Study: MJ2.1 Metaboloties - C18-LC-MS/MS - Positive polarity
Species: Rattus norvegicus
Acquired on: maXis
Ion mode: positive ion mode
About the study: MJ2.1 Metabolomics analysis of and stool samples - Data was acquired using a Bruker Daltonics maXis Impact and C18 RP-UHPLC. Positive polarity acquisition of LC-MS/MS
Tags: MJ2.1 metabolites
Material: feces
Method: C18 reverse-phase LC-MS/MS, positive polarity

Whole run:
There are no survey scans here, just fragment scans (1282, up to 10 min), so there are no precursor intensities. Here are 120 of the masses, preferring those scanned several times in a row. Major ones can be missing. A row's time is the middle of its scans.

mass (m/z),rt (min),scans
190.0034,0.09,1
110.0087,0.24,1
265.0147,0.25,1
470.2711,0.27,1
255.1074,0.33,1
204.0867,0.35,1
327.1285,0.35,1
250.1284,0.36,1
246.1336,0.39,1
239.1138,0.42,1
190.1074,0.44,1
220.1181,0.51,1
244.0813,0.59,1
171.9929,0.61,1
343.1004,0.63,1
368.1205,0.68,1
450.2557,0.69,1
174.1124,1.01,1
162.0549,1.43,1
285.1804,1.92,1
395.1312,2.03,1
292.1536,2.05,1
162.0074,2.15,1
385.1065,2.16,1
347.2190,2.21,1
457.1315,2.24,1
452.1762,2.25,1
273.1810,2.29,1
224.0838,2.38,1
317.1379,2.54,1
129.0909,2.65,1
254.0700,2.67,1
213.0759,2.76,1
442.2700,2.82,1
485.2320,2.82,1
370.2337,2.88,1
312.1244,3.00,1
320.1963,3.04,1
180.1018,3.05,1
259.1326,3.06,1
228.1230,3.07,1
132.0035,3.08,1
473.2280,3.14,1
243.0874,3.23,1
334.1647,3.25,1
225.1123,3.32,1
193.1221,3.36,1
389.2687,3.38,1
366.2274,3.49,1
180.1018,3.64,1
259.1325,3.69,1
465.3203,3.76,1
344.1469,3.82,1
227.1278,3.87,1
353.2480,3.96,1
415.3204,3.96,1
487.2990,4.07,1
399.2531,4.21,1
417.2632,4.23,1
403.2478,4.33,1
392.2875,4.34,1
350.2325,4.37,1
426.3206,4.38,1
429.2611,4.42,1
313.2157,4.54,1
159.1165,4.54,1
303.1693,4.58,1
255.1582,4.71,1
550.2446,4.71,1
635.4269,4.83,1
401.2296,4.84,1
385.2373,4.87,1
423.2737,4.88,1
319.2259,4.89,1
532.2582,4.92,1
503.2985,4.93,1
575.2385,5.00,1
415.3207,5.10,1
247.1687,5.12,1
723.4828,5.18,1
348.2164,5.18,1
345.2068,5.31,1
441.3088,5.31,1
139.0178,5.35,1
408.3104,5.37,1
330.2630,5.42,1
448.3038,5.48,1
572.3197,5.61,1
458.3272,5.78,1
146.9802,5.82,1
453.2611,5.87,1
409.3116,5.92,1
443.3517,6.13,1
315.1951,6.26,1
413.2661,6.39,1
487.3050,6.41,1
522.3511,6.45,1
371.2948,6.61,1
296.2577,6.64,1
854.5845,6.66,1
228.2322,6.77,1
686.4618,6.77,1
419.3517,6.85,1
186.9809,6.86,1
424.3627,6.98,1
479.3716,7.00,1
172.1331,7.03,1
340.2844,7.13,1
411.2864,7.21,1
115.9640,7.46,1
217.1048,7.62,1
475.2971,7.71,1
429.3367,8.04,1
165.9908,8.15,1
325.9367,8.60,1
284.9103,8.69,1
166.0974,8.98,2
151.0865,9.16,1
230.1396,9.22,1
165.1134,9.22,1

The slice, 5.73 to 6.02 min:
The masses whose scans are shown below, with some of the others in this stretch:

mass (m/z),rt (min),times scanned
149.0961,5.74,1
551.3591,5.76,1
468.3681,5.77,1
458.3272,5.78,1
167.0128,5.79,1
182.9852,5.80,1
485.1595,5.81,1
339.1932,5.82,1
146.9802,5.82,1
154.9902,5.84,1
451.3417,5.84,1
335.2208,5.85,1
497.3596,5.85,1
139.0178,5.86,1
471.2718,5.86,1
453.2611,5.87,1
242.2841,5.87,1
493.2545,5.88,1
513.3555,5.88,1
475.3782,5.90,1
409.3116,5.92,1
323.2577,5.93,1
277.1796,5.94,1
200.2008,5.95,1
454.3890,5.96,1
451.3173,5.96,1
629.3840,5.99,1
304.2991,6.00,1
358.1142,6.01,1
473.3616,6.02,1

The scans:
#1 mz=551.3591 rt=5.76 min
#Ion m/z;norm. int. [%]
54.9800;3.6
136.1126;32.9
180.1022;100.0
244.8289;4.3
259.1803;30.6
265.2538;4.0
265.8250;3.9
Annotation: Formula candidates: C32H47N4O4+ 0.13. Low-mass fragments fit 136.1126 C9H14N+.

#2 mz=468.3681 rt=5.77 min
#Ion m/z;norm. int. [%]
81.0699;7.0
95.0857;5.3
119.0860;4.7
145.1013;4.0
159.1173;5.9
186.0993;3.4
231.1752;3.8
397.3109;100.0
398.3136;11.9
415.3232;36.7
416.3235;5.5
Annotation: Likely trihydroxycholestanoic acid, CC(CCCC(C)C1CCC2C3C(O)CC4CC(O)CCC4(C)C3CC(O)C12C)C(=O)O or a close isomer (C27H46O5, [M+NH4]+). Class: Steroids and steroid derivatives.
Peak assignments: 81.0699 = C6H9+; 95.0857 = C7H11+; 119.0860 = C9H11+; 145.1013 = C11H13+; 159.1173 = C12H15+; 397.3109 = C27H41O2+
Possible structures for C27H46O5 [M+NH4]+ (probability): trihydroxycholestanoic acid, CC(CCCC(C)C1CCC2C3C(O)CC4CC(O)CCC4(C)C3CC(O)C12C)C(=O)O (44%); CCC1C(O)C2C(CC(O)C3(C)C(C(C)CC(C)C(=O)O)CCC23)C2(C)CCC(O)CC12 (9%); 3alpha,7alpha,24-trihydroxy-5beta-cholestan-26-oic acid, CC(CCC(O)C(C)C(=O)O)C1CCC2C3C(O)CC4CC(O)CCC4(C)C3CCC12C (6%); 1beta,3alpha,7alpha-trihydroxy-5beta-cholestan-26-oic acid, CC(CCCC(C)C1CCC2C3C(O)CC4CC(O)CC(O)C4(C)C3CCC12C)C(=O)O (5%); CCCC1C(O)C2C(CC(O)C3(C)C(C(C)CCC(=O)O)CCC23)C2(C)CCC(O)CC12 (5%); none of these (31%)

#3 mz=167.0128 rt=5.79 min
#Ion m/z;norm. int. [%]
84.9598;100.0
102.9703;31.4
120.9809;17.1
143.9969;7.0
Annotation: Reads as inorganic or metal-containing ion.

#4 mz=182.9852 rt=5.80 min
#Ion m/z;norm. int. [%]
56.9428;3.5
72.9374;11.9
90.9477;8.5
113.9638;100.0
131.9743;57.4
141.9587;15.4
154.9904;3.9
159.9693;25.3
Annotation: Reads as inorganic or metal-containing ion.

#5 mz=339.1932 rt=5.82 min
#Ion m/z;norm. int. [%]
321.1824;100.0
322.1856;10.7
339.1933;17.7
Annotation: Best ion formula, uncertain: C20H28NaO3+.
Peak assignments: 321.1824 = C20H26NaO2+ (H2O lost); 339.1933 = precursor

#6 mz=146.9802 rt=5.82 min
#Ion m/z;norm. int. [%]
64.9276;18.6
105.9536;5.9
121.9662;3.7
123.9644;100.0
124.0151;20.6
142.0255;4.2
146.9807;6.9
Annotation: Reads as inorganic or metal-containing ion. A better scan would help confirm this.

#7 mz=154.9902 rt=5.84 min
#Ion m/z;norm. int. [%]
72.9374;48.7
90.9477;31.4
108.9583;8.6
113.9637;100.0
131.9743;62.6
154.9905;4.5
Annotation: Reads as inorganic or metal-containing ion.

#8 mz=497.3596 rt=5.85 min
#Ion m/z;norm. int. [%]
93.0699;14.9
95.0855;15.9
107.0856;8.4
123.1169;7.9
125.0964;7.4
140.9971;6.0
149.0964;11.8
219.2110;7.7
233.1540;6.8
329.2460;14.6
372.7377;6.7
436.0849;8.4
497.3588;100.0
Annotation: Best ion formula, uncertain: C30H50NaO4+. Another ion of the same compound would help confirm this.
Peak assignments: 93.0699 = C7H9+; 95.0855 = C7H11+; 107.0856 = C8H11+; 123.1169 = C9H15+; 125.0964 = C8H13O+; 149.0964 = C10H13O+; 219.2110 = C16H27+; 233.1540 = C15H21O2+; 497.3588 = precursor

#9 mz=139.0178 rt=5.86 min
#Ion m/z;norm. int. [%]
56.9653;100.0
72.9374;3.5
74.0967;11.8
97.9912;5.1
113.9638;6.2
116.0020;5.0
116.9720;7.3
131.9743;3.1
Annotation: Reads as inorganic or metal-containing ion.

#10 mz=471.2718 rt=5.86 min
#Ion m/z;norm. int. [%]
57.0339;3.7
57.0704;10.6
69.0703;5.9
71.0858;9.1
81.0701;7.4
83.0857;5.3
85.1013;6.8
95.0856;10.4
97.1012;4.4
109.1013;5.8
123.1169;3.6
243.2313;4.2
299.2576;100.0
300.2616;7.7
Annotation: [M+H]+ of LPG 15:0, C21H43O9P.
Peak assignments: 57.0704 = C4H9+; 69.0703 = C5H9+; 71.0858 = C5H11+; 81.0701 = C6H9+; 83.0857 = C6H11+; 85.1013 = C6H13+; 95.0856 = C7H11+; 97.1012 = C7H13+; 109.1013 = C8H13+; 243.2313 = C15H31O2+; 299.2576 = C18H35O3+

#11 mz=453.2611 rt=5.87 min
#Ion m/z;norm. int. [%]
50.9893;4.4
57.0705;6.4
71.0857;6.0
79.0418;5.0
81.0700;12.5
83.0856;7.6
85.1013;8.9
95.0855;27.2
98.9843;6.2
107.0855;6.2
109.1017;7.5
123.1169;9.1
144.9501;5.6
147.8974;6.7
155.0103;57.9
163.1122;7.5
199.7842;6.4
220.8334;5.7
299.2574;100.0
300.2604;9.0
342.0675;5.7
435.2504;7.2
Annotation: Best ion formula, uncertain: C21H42O8P+. Class: Glycerophospholipids.
Peak assignments: 57.0705 = C4H9+; 71.0857 = C5H11+; 81.0700 = C6H9+; 83.0856 = C6H11+; 85.1013 = C6H13+; 95.0855 = C7H11+; 98.9843 = H4O4P+; 107.0855 = C8H11+; 109.1017 = C8H13+; 123.1169 = C9H15+; 155.0103 = C3H8O5P+; 163.1122 = C11H15O+; 299.2574 = C18H35O3+; 435.2504 = C21H40O7P+ (H2O lost)

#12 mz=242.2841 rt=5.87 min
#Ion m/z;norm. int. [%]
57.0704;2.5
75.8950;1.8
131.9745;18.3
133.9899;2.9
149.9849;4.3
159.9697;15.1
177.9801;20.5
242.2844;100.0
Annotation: Ion formula C16H36N+; adduct and structure open.

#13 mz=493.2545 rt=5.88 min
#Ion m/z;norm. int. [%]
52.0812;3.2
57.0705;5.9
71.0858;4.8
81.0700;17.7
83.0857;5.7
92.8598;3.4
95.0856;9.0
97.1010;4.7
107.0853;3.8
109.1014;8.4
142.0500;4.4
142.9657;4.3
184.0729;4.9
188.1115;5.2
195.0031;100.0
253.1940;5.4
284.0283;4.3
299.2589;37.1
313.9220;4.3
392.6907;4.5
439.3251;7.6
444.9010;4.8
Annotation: Comes out with scan 10, and together they fit one molecule, C21H43O9P, as [M+H]+ there and [M+Na]+ here. Probably LPG 15:0, C21H43O9P, as [M+Na]+.
Peak assignments: 57.0705 = C4H9+; 71.0858 = C5H11+; 81.0700 = C6H9+; 83.0857 = C6H11+; 95.0856 = C7H11+; 97.1010 = C7H13+; 109.1014 = C8H13+; 195.0031 = C3H9NaO6P+; 299.2589 = C18H35O3+

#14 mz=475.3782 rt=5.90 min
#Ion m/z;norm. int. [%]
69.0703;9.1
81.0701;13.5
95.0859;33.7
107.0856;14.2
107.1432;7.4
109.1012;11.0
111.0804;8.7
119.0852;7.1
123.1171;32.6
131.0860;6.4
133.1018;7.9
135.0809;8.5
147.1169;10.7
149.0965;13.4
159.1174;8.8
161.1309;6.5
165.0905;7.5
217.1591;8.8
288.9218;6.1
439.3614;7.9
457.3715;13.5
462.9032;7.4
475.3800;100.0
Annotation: Ion formula C30H51O4+; adduct and structure open. A better scan would help confirm this.
Peak assignments: 69.0703 = C5H9+; 81.0701 = C6H9+; 95.0859 = C7H11+; 107.0856 = C8H11+; 109.1012 = C8H13+; 111.0804 = C7H11O+; 119.0852 = C9H11+; 123.1171 = C9H15+; 131.0860 = C10H11+; 133.1018 = C10H13+; 135.0809 = C9H11O+; 147.1169 = C11H15+; 149.0965 = C10H13O+; 159.1174 = C12H15+; 165.0905 = C10H13O2+; 217.1591 = C15H21O+; 475.3800 = precursor

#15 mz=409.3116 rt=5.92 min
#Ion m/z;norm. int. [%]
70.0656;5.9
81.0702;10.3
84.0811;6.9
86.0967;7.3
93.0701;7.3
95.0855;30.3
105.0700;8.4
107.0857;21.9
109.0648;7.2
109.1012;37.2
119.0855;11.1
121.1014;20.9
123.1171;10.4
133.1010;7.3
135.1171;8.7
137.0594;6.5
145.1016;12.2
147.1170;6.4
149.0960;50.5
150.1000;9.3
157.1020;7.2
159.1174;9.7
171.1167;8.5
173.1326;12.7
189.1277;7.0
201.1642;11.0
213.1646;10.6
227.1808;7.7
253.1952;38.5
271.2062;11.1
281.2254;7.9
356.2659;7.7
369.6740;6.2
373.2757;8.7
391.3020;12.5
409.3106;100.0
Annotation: Neutral losses: H2O to 391.3020. Low-mass fragments fit 173.1326 C13H17+, 171.1167 C13H15+, 159.1174 C12H15+, 157.1020 C12H13+, 149.0960 C10H13O+, 147.1170 C11H15+, 145.1016 C11H13+, 135.1171 C10H15+, 133.1010 C10H13+, 123.1171 C9H15+, 121.1014 C9H13+, 119.0855 C9H11+, 109.1012 C8H13+, 109.0648 C7H9O+, 107.0857 C8H11+, 105.0700 C8H9+, 95.0855 C7H11+, 93.0701 C7H9+, 86.0967 C5H12N+, 84.0811 C5H10N+, 81.0702 C6H9+, 70.0656 C4H8N+.

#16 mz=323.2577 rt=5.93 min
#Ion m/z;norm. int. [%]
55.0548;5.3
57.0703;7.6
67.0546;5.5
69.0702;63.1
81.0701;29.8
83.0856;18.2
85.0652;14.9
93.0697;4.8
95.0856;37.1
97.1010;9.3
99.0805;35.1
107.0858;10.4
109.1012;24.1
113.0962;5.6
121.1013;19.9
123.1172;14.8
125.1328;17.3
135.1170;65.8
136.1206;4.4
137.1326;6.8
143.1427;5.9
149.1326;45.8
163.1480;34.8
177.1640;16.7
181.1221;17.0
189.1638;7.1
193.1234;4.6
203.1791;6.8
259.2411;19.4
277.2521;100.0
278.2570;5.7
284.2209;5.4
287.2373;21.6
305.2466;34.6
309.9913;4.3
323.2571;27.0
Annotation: C20H35O3+; most likely C20H34O3 as [M+H]+. No structure assigned. Class: Prenol lipids.
Peak assignments: 55.0548 = C4H7+; 57.0703 = C4H9+; 67.0546 = C5H7+; 69.0702 = C5H9+; 81.0701 = C6H9+; 83.0856 = C6H11+; 85.0652 = C5H9O+; 93.0697 = C7H9+; 95.0856 = C7H11+; 97.1010 = C7H13+; 99.0805 = C6H11O+; 107.0858 = C8H11+; 109.1012 = C8H13+; 113.0962 = C7H13O+; 121.1013 = C9H13+; 123.1172 = C9H15+; 125.1328 = C9H17+; 135.1170 = C10H15+; 137.1326 = C10H17+; 143.1427 = C9H19O+; 149.1326 = C11H17+; 163.1480 = C12H19+; 177.1640 = C13H21+; 181.1221 = C11H17O2+; 189.1638 = C14H21+; 203.1791 = C15H23+; 259.2411 = C19H31+ (CH2O2 + H2O lost); 277.2521 = C19H33O+ (CH2O2 lost); 287.2373 = C20H31O+ (2 H2O lost); 305.2466 = C20H33O2+ (H2O lost); 323.2571 = precursor
Possible structures for C20H34O3 [M+H]+ (probability): Imbricatolic Acid, C=C1CCC2C(C)(C(=O)O)CCCC2(C)C1CCC(C)CCO (13%); none of these (87%)

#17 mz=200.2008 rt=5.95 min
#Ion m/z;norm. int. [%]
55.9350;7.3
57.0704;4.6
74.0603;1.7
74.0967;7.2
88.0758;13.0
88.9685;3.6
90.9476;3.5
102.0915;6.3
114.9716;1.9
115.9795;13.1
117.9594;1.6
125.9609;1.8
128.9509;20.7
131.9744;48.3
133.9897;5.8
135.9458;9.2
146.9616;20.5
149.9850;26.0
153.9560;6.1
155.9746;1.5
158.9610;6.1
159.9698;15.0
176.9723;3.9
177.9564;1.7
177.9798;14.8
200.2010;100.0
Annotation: Ion formula C12H26NO+; adduct and structure open. A better scan would help confirm this. Much of the strong signal is not assigned to this ion.

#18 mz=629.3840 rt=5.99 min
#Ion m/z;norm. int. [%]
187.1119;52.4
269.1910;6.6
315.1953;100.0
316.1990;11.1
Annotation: Ion formula C40H53O6+; adduct and structure open.
Peak assignments: 187.1119 = C13H15O+; 269.1910 = C19H25O+; 315.1953 = C20H27O3+

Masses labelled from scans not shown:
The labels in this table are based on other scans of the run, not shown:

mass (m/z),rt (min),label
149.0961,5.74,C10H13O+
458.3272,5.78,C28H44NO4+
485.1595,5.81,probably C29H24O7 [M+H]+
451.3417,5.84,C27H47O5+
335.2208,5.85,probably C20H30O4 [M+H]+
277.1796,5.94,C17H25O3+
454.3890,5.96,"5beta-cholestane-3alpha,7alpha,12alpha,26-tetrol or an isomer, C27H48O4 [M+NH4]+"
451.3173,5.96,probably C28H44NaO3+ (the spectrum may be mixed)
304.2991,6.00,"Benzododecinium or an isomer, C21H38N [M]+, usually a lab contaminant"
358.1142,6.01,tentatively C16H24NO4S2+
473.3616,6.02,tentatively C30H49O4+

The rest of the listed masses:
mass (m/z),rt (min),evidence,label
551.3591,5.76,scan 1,unlabelled
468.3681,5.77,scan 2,"likely trihydroxycholestanoic acid or an isomer, C27H46O5 [M+NH4]+"
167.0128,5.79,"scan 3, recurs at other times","probably an inorganic or metal-containing ion (perhaps background, or a peak's tail)"
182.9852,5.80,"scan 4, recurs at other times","probably an inorganic or metal-containing ion (perhaps background, or a peak's tail)"
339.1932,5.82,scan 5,tentatively C20H28NaO3+
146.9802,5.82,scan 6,probably an inorganic or metal-containing ion
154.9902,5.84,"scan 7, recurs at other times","probably an inorganic or metal-containing ion (perhaps background, or a peak's tail)"
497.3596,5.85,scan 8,tentatively C30H50NaO4+
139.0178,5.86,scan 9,probably an inorganic or metal-containing ion
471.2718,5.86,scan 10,"LPG 15:0, C21H43O9P [M+H]+"
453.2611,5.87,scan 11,tentatively C21H42O8P+
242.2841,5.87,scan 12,probably C16H36N+
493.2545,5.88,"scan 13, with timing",probably [M+Na]+ of the molecule that gives 471.2718 (LPG 15:0)
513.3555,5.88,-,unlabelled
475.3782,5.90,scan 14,probably C30H51O4+
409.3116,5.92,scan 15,unlabelled
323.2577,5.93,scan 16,probably C20H34O3 [M+H]+
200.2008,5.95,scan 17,probably C12H26NO+ (the spectrum may be mixed)
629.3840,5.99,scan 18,C40H53O6+

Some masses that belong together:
- At 5.86 min, 2 masses probably come from one molecule, LPG 15:0 (C21H43O9P): 471.2718 [M+H]+ and 493.2545 [M+Na]+.